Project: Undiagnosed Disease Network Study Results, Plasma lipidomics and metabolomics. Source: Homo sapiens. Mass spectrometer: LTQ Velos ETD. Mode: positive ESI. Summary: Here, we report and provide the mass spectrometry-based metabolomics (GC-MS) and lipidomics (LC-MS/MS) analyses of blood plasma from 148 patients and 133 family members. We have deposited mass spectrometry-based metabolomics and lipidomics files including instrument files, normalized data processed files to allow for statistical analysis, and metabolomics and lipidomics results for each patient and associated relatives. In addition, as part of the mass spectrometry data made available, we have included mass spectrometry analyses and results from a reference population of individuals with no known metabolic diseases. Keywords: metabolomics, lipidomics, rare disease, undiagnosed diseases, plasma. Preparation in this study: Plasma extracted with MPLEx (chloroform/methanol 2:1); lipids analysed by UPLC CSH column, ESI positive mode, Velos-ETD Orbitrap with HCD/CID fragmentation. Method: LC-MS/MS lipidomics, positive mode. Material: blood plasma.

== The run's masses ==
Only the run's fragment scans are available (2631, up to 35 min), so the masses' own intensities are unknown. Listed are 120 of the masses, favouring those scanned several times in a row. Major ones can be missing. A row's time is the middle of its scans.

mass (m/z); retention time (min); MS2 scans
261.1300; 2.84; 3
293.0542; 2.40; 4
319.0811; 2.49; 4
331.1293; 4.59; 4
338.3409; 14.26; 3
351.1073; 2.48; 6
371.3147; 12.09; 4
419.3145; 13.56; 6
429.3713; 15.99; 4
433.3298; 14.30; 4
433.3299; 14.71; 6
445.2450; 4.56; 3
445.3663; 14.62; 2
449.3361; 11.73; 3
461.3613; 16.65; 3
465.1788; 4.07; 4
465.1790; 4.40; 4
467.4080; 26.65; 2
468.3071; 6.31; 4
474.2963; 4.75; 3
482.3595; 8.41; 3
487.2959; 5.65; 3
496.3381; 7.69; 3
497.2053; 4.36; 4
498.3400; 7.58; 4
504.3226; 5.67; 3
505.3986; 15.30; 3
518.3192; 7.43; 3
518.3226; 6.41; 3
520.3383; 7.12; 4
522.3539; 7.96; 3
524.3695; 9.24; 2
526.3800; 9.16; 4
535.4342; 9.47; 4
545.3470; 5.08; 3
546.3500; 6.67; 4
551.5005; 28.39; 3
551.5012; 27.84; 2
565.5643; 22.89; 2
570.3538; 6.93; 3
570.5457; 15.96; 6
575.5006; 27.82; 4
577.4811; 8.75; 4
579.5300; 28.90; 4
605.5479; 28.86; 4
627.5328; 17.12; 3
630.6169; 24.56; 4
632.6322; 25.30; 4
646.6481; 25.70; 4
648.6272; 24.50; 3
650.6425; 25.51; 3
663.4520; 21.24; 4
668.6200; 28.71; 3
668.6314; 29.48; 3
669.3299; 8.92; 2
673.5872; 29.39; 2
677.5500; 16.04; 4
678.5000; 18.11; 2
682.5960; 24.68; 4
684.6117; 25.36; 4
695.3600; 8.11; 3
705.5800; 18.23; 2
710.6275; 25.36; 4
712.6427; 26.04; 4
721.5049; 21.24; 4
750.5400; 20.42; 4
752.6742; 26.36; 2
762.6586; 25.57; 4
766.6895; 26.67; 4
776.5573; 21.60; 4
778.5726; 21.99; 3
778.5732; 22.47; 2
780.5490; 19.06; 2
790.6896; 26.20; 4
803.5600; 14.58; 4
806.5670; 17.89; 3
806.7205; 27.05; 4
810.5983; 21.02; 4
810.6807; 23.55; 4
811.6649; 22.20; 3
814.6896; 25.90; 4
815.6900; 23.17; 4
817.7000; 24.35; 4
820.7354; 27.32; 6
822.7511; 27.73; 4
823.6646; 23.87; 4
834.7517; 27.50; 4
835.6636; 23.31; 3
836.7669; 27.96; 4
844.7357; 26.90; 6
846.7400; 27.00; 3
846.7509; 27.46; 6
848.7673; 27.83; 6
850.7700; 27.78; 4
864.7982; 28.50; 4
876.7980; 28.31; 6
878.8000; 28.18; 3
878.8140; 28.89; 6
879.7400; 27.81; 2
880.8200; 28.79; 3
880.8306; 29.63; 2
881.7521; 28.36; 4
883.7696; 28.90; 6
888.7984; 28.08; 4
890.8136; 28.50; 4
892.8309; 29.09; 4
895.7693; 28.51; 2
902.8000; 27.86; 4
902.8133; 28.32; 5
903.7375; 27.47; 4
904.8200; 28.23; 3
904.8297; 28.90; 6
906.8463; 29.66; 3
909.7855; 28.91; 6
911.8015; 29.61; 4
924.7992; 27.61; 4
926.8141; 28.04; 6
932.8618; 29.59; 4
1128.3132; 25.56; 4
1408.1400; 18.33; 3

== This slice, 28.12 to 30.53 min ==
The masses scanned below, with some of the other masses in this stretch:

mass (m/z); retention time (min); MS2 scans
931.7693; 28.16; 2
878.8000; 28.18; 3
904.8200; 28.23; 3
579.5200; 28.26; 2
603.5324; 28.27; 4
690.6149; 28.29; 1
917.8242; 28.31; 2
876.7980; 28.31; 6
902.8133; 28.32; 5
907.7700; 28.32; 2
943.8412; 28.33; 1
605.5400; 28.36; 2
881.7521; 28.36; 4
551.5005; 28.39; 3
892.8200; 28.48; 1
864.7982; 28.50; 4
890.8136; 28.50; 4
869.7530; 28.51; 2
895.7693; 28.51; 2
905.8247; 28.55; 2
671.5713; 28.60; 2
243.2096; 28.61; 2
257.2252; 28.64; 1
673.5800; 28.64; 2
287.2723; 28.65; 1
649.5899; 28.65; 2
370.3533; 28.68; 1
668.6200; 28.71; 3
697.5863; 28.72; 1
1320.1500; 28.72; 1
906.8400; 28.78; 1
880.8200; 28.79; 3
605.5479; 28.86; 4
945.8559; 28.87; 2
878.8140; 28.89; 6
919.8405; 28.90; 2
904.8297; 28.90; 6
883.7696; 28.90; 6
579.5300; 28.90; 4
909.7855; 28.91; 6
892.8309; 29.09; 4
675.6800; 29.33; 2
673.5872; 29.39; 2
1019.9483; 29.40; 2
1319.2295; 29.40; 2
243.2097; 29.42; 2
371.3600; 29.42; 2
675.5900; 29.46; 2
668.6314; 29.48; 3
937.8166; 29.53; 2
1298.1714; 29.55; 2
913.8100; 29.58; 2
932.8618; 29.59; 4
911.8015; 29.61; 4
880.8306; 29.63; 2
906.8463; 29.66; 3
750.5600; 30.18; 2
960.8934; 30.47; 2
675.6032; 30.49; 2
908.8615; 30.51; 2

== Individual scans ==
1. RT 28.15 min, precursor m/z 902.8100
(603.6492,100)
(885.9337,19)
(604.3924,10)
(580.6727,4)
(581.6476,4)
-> Tentative composition C57H108NO6+. This scan alone may not settle the call.

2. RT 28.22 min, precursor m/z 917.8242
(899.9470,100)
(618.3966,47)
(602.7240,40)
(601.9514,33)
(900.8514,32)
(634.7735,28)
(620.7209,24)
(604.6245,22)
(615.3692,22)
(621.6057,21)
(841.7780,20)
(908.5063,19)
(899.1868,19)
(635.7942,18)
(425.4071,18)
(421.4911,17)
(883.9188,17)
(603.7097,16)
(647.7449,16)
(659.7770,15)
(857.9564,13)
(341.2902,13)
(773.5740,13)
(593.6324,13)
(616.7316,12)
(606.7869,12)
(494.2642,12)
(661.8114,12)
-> Tentative composition C57H109N2O6+. This scan alone may not settle the call.

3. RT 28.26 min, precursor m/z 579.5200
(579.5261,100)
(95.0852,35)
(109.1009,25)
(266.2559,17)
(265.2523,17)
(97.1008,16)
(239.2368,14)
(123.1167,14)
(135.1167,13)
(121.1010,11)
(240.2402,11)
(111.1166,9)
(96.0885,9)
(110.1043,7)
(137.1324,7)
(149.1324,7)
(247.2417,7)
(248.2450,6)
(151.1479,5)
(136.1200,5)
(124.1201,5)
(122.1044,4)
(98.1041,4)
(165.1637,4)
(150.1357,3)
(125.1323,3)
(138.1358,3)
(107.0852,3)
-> Fragments with one fitting formula: 165.1637 C12H21+, 151.1479 C11H19+, 149.1324 C11H17+, 137.1324 C10H17+, 135.1167 C10H15+, 125.1323 C9H17+, 123.1167 C9H15+, 121.1010 C9H13+, 111.1166 C8H15+, 109.1009 C8H13+, 107.0852 C8H11+, 97.1008 C7H13+, 95.0852 C7H11+.

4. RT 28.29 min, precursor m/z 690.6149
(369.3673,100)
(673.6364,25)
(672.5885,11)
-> Tentative composition C47H80NO2+. This scan alone may not settle the call. Some main peaks are unassigned, so the spectrum may be mixed.

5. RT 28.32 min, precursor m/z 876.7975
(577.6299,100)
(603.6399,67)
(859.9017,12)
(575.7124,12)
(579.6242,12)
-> Ion formula C55H106NO6+; adduct and structure open. This scan alone may not settle the call.

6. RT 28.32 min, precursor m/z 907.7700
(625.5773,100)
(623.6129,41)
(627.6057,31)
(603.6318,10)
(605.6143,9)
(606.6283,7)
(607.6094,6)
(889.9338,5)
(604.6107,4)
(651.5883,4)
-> Ion C57H104NaO6+, likely [M+Na]+ of C57H104O6; structure open. Confidence 0.91. Class: Glycerolipids. This scan alone may not settle the call.
Assigned peaks: 623.6129 C44H79O+; 625.5773 C39H77O5+

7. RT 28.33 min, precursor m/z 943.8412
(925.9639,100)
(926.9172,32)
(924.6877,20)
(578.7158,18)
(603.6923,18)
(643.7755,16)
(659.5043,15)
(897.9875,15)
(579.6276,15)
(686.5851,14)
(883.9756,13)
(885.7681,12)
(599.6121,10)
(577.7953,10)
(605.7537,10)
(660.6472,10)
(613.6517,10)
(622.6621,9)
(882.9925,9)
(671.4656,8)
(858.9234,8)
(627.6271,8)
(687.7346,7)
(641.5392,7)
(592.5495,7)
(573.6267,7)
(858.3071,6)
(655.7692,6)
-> Tentative composition C59H111N2O6+. This ion alone may not settle the call.

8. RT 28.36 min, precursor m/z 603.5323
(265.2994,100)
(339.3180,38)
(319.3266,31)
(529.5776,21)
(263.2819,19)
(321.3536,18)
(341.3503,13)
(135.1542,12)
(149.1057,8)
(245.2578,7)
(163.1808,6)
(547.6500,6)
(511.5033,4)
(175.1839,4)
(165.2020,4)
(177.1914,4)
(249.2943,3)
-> Ion formula C39H71O4+; adduct and structure open. This scan alone may not settle the call.

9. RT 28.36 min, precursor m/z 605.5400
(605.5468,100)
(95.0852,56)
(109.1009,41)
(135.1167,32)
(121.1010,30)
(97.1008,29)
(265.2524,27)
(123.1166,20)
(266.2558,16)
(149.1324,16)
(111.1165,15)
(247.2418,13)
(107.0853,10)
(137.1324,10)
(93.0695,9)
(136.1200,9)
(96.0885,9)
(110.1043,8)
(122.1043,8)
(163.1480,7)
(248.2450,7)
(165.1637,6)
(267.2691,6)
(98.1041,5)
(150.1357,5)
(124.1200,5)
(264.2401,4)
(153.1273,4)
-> Ranked ion formulas (unconfirmed): C41H69N2O+ 0.10. Fragments with one fitting formula: 165.1637 C12H21+, 163.1480 C12H19+, 153.1273 C10H17O+, 149.1324 C11H17+, 137.1324 C10H17+, 135.1167 C10H15+, 123.1166 C9H15+, 121.1010 C9H13+, 111.1165 C8H15+, 109.1009 C8H13+, 107.0853 C8H11+, 97.1008 C7H13+, 95.0852 C7H11+, 93.0695 C7H9+.

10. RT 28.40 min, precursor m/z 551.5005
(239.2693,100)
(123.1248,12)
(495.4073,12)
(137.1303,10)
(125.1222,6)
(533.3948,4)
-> Ion formula C35H67O4+; adduct and structure open. This scan alone may not settle the call.

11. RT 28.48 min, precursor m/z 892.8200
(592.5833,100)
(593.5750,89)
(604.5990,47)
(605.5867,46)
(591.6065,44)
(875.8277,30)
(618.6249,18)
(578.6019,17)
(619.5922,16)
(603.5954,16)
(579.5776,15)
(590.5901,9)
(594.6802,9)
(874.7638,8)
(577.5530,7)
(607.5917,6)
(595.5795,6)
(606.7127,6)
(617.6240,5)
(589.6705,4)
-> Tentative composition C56H108NO6+. The selected precursor is its M+2 isotope peak. Confidence 0.69.

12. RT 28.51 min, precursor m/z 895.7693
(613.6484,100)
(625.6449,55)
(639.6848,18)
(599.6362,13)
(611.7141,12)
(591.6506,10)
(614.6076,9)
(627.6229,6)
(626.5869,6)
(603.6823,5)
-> Ion formula C56H104NaO6+; adduct and structure open. This scan alone may not settle the call.

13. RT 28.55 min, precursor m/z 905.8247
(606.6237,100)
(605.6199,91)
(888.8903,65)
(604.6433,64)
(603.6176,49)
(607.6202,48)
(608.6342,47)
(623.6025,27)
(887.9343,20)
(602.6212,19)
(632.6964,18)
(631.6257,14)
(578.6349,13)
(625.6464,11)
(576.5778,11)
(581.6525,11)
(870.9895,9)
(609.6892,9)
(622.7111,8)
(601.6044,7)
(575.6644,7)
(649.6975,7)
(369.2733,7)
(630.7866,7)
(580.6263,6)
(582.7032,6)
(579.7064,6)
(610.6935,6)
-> Ion formula C56H109N2O6+; adduct and structure open. This ion alone may not settle the call.

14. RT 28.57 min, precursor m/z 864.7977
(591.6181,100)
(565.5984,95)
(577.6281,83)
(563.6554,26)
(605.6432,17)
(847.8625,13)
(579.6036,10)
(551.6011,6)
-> Ion formula C54H106NO6+; adduct and structure open. This scan alone may not settle the call.

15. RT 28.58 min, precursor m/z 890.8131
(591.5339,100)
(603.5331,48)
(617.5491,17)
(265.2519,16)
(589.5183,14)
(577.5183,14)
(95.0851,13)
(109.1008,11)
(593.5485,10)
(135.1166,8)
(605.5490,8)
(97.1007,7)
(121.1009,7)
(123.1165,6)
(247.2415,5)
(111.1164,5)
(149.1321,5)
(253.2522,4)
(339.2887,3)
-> triacylglycerol; TG 53:2; C56H104O6; [M+NH4]+.
Assigned peaks: 95.0851 C7H11+; 97.1007 C7H13+; 109.1008 C8H13+; 111.1164 C8H15+; 121.1009 C9H13+; 123.1165 C9H15+; 135.1166 C10H15+; 149.1321 C11H17+; 247.2415 C18H31+; 265.2519 C18H33O+; 577.5183 C37H69O4+; 589.5183 C38H69O4+; 591.5339 C38H71O4+; 593.5485 C38H73O4+; 603.5331 C39H71O4+; 605.5490 C39H73O4+; 617.5491 C40H73O4+

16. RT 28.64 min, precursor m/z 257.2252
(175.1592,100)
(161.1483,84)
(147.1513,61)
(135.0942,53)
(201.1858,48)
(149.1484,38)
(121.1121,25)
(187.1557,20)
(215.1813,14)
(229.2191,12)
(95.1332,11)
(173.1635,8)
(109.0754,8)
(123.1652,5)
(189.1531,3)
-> Ion formula C19H29+; adduct and structure open. This scan alone may not settle the call. Some main peaks are unassigned, so the spectrum may be mixed.

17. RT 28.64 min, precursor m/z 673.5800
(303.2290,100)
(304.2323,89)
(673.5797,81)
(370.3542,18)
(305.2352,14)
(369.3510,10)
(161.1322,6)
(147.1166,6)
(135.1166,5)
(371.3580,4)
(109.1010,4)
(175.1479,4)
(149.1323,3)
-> Tentative composition C45H76NaO2+. The selected precursor is its M+2 isotope peak.

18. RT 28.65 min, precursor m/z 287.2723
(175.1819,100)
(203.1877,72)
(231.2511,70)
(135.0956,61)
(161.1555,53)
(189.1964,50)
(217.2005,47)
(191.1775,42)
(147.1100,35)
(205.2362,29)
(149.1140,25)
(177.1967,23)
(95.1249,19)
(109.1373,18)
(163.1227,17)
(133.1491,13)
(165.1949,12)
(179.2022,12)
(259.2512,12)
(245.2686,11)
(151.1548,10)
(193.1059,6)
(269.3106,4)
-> Ion formula C21H35+; adduct and structure open. This scan alone may not settle the call. Some main peaks are unassigned, so the spectrum may be mixed.

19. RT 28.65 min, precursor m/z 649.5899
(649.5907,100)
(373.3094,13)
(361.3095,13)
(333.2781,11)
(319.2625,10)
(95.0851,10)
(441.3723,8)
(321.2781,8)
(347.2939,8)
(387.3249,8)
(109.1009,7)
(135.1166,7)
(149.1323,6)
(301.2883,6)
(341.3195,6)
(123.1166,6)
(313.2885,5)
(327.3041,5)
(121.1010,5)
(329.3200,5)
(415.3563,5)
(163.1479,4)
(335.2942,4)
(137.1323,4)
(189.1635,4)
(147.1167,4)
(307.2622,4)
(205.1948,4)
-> Tentative composition C45H77O2+. Confidence 0.77.
Assigned peaks: 95.0851 C7H11+; 109.1009 C8H13+; 121.1010 C9H13+; 123.1166 C9H15+; 135.1166 C10H15+; 137.1323 C10H17+; 147.1167 C11H15+; 149.1323 C11H17+; 163.1479 C12H19+; 189.1635 C14H21+; 205.1948 C15H25+; 301.2883 C22H37+; 307.2622 C20H35O2+; 313.2885 C23H37+; 319.2625 C21H35O2+; 321.2781 C21H37O2+; 327.3041 C24H39+; 329.3200 C24H41+; 333.2781 C22H37O2+; 335.2942 C22H39O2+; 341.3195 C25H41+; 347.2939 C23H39O2+; 361.3095 C24H41O2+; 373.3094 C25H41O2+; 387.3249 C26H43O2+; 415.3563 C28H47O2+; 441.3723 C30H49O2+; 649.5907 C45H77O2+ (precursor)

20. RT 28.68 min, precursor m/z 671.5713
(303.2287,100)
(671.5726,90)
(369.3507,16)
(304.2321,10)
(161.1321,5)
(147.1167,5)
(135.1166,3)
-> C45H76O2, [M+Na]+: CE 18:2 or an isomer (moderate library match). Double-bond position and branching are not determined. Compound class: cholesteryl ester.
Assigned peaks: 161.1321 C12H17+; 303.2287 C18H32NaO2+; 369.3507 C27H45+; 671.5726 C45H76NaO2+ (precursor)

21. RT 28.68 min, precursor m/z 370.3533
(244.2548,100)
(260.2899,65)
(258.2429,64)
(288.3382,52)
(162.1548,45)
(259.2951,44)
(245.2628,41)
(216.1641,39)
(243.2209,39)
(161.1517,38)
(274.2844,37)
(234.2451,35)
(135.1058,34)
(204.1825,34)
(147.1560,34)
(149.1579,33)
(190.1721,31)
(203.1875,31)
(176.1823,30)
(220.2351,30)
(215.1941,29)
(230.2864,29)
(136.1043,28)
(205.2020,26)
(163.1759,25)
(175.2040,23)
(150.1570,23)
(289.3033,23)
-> Ion formula C27H45+; adduct and structure open. The selected precursor is its M+1 isotope peak.

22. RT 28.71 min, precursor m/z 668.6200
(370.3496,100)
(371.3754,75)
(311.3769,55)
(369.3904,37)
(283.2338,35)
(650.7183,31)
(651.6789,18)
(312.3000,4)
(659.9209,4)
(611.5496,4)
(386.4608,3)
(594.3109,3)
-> Tentative composition C41H82NO5+. This scan alone may not settle the call.

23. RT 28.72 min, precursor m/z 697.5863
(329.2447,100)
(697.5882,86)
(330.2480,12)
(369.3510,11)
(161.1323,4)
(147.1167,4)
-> Ion C47H78NaO2+, likely [M+Na]+ of C47H78O2; structure open. Confidence 0.94. Class: Steroids and steroid derivatives.
Assigned peaks: 329.2447 C20H34NaO2+; 369.3510 C27H45+; 697.5882 C47H78NaO2+ (precursor)

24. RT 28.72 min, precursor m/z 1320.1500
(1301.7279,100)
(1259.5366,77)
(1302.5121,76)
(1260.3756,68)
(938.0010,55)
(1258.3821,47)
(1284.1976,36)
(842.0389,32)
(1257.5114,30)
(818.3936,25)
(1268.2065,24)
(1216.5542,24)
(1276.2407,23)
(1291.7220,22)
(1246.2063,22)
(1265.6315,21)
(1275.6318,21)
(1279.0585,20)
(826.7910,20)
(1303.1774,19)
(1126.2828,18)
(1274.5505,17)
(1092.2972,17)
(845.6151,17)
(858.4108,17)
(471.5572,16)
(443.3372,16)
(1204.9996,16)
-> Ion formula C90H152NaO4+; adduct and structure open. This ion alone may not settle the call.

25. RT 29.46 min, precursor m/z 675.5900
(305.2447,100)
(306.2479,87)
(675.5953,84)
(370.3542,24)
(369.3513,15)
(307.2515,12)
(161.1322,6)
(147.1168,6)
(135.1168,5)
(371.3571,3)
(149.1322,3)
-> Fragments with one fitting formula: 161.1322 C12H17+, 147.1168 C11H15+, 135.1168 C10H15+.

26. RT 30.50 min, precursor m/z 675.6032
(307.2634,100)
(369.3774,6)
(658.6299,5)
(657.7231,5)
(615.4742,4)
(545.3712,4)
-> [M+Na]+ of C45H80O2; a weak lead is CCCCCCCCCCCCCCCCCC(=O)OC1CCC2(C)C(=CCC3C2CCC2(C)C(C(C)CCCC(C)C)CCC32)C1 or something close to it. Confidence 0.52.
Possible structures for C45H80O2 [M+Na]+ (probability): CCCCCCCCCCCCCCCCCC(=O)OC1CCC2(C)C(=CCC3C2CCC2(C)C(C(C)CCCC(C)C)CCC32)C1: 0.34; CCCCCCCCC=CCCCCCCCC(=O)OC1CCC2(C)C(CCC3C2CCC2(C)C(C(C)CCCC(C)C)CCC32)C1: 0.06; something else: 0.60
Assigned peaks: 307.2634 C20H35O2+

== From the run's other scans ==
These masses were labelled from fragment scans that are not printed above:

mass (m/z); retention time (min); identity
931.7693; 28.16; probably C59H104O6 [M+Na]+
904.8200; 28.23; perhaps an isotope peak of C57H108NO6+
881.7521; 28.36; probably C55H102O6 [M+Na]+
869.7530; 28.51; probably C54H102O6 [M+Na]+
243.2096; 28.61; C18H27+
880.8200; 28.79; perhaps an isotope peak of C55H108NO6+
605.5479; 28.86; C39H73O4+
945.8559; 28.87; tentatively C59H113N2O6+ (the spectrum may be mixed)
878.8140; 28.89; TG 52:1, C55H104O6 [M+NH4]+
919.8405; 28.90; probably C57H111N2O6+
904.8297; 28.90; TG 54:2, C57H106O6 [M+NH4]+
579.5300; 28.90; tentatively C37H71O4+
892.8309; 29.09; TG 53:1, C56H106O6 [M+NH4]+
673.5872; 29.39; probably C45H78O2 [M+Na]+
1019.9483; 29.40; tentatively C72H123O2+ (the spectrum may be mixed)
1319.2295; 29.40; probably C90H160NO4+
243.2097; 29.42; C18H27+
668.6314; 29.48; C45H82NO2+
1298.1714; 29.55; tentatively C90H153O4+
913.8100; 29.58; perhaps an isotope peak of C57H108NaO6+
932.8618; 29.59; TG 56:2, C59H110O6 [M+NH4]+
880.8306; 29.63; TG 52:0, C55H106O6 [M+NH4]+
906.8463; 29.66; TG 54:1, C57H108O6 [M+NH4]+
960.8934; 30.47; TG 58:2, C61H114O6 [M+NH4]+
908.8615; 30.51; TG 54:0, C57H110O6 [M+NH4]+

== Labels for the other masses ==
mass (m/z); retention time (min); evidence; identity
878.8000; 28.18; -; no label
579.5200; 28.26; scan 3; no label
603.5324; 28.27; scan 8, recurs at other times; probably C39H71O4+ (perhaps background, or a peak's tail)
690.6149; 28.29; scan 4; tentatively C47H80NO2+ (the spectrum may be mixed)
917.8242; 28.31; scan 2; tentatively C57H109N2O6+
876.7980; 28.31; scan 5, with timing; probably [M+NH4]+ of the molecule that gives 881.7521 (C55H102O6)
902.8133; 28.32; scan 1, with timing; probably [M+NH4]+ of the molecule that gives 907.7700 (C57H104O6)
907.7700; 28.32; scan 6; probably C57H104O6 [M+Na]+
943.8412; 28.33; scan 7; tentatively C59H111N2O6+
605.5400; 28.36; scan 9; no label
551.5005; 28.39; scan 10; probably C35H67O4+
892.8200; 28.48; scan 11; perhaps an isotope peak of C56H108NO6+
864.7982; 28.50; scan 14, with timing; probably [M+NH4]+ of the molecule that gives 869.7530 (C54H102O6)
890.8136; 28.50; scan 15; TG 53:2, C56H104O6 [M+NH4]+
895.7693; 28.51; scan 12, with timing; probably [M+Na]+ of the molecule that gives 890.8136 (TG 53:2)
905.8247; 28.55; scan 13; probably C56H109N2O6+
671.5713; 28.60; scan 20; tentatively CE 18:2 or an isomer, C45H76O2 [M+Na]+
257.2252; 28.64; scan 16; probably C19H29+ (the spectrum may be mixed)
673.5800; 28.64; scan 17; perhaps an isotope peak of C45H76NaO2+
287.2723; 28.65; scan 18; probably C21H35+ (the spectrum may be mixed)
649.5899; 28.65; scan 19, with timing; probably [M+H]+ of the molecule that gives 671.5713 (tentatively CE 18:2 or an isomer)
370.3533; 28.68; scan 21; perhaps an isotope peak of C27H45+
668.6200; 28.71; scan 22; tentatively C41H82NO5+
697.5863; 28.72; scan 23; probably C47H78O2 [M+Na]+
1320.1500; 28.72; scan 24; probably C90H152NaO4+
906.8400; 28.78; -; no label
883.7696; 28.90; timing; probably [M+Na]+ of the molecule that gives 878.8140 (TG 52:1)
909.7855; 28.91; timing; probably [M+Na]+ of the molecule that gives 904.8297 (TG 54:2)
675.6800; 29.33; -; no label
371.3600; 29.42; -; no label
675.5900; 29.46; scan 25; no label
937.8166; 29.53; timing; probably [M+Na]+ of the molecule that gives 932.8618 (TG 56:2)
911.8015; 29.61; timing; probably [M+Na]+ of the molecule that gives 906.8463 (TG 54:1)
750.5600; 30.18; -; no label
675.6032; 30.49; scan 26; tentatively CCCCCCCCCCCCCCCCCC(=O)OC1CCC2(C)C(=CCC3C2CCC2(C)C(C(C)CCCC(C)C)CCC32)C1 or an isomer, C45H80O2 [M+Na]+

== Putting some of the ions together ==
- At 28.32 min, 2 masses probably come from one molecule, C57H104O6: 907.7700 [M+Na]+ and 902.8133 [M+NH4]+.
- At 28.36 min, 2 masses probably come from one molecule, C55H102O6: 881.7521 [M+Na]+ and 876.7980 [M+NH4]+.
- At 28.50 min, 2 masses probably come from one molecule, TG 53:2 (C56H104O6): 890.8136 [M+NH4]+ and 895.7693 [M+Na]+.
- At 28.51 min, 2 masses probably come from one molecule, C54H102O6: 869.7530 [M+Na]+ and 864.7982 [M+NH4]+.
- At 28.60 min, 2 masses probably come from one molecule, tentatively CE 18:2 or an isomer (C45H76O2): 671.5713 [M+Na]+ and 649.5899 [M+H]+.
- At 28.89 min, 2 masses probably come from one molecule, TG 52:1 (C55H104O6): 878.8140 [M+NH4]+ and 883.7696 [M+Na]+.
- At 28.90 min, 2 masses probably come from one molecule, TG 54:2 (C57H106O6): 904.8297 [M+NH4]+ and 909.7855 [M+Na]+.
- At 29.59 min, 2 masses probably come from one molecule, TG 56:2 (C59H110O6): 932.8618 [M+NH4]+ and 937.8166 [M+Na]+.
- At 29.66 min, 2 masses probably come from one molecule, TG 54:1 (C57H108O6): 906.8463 [M+NH4]+ and 911.8015 [M+Na]+.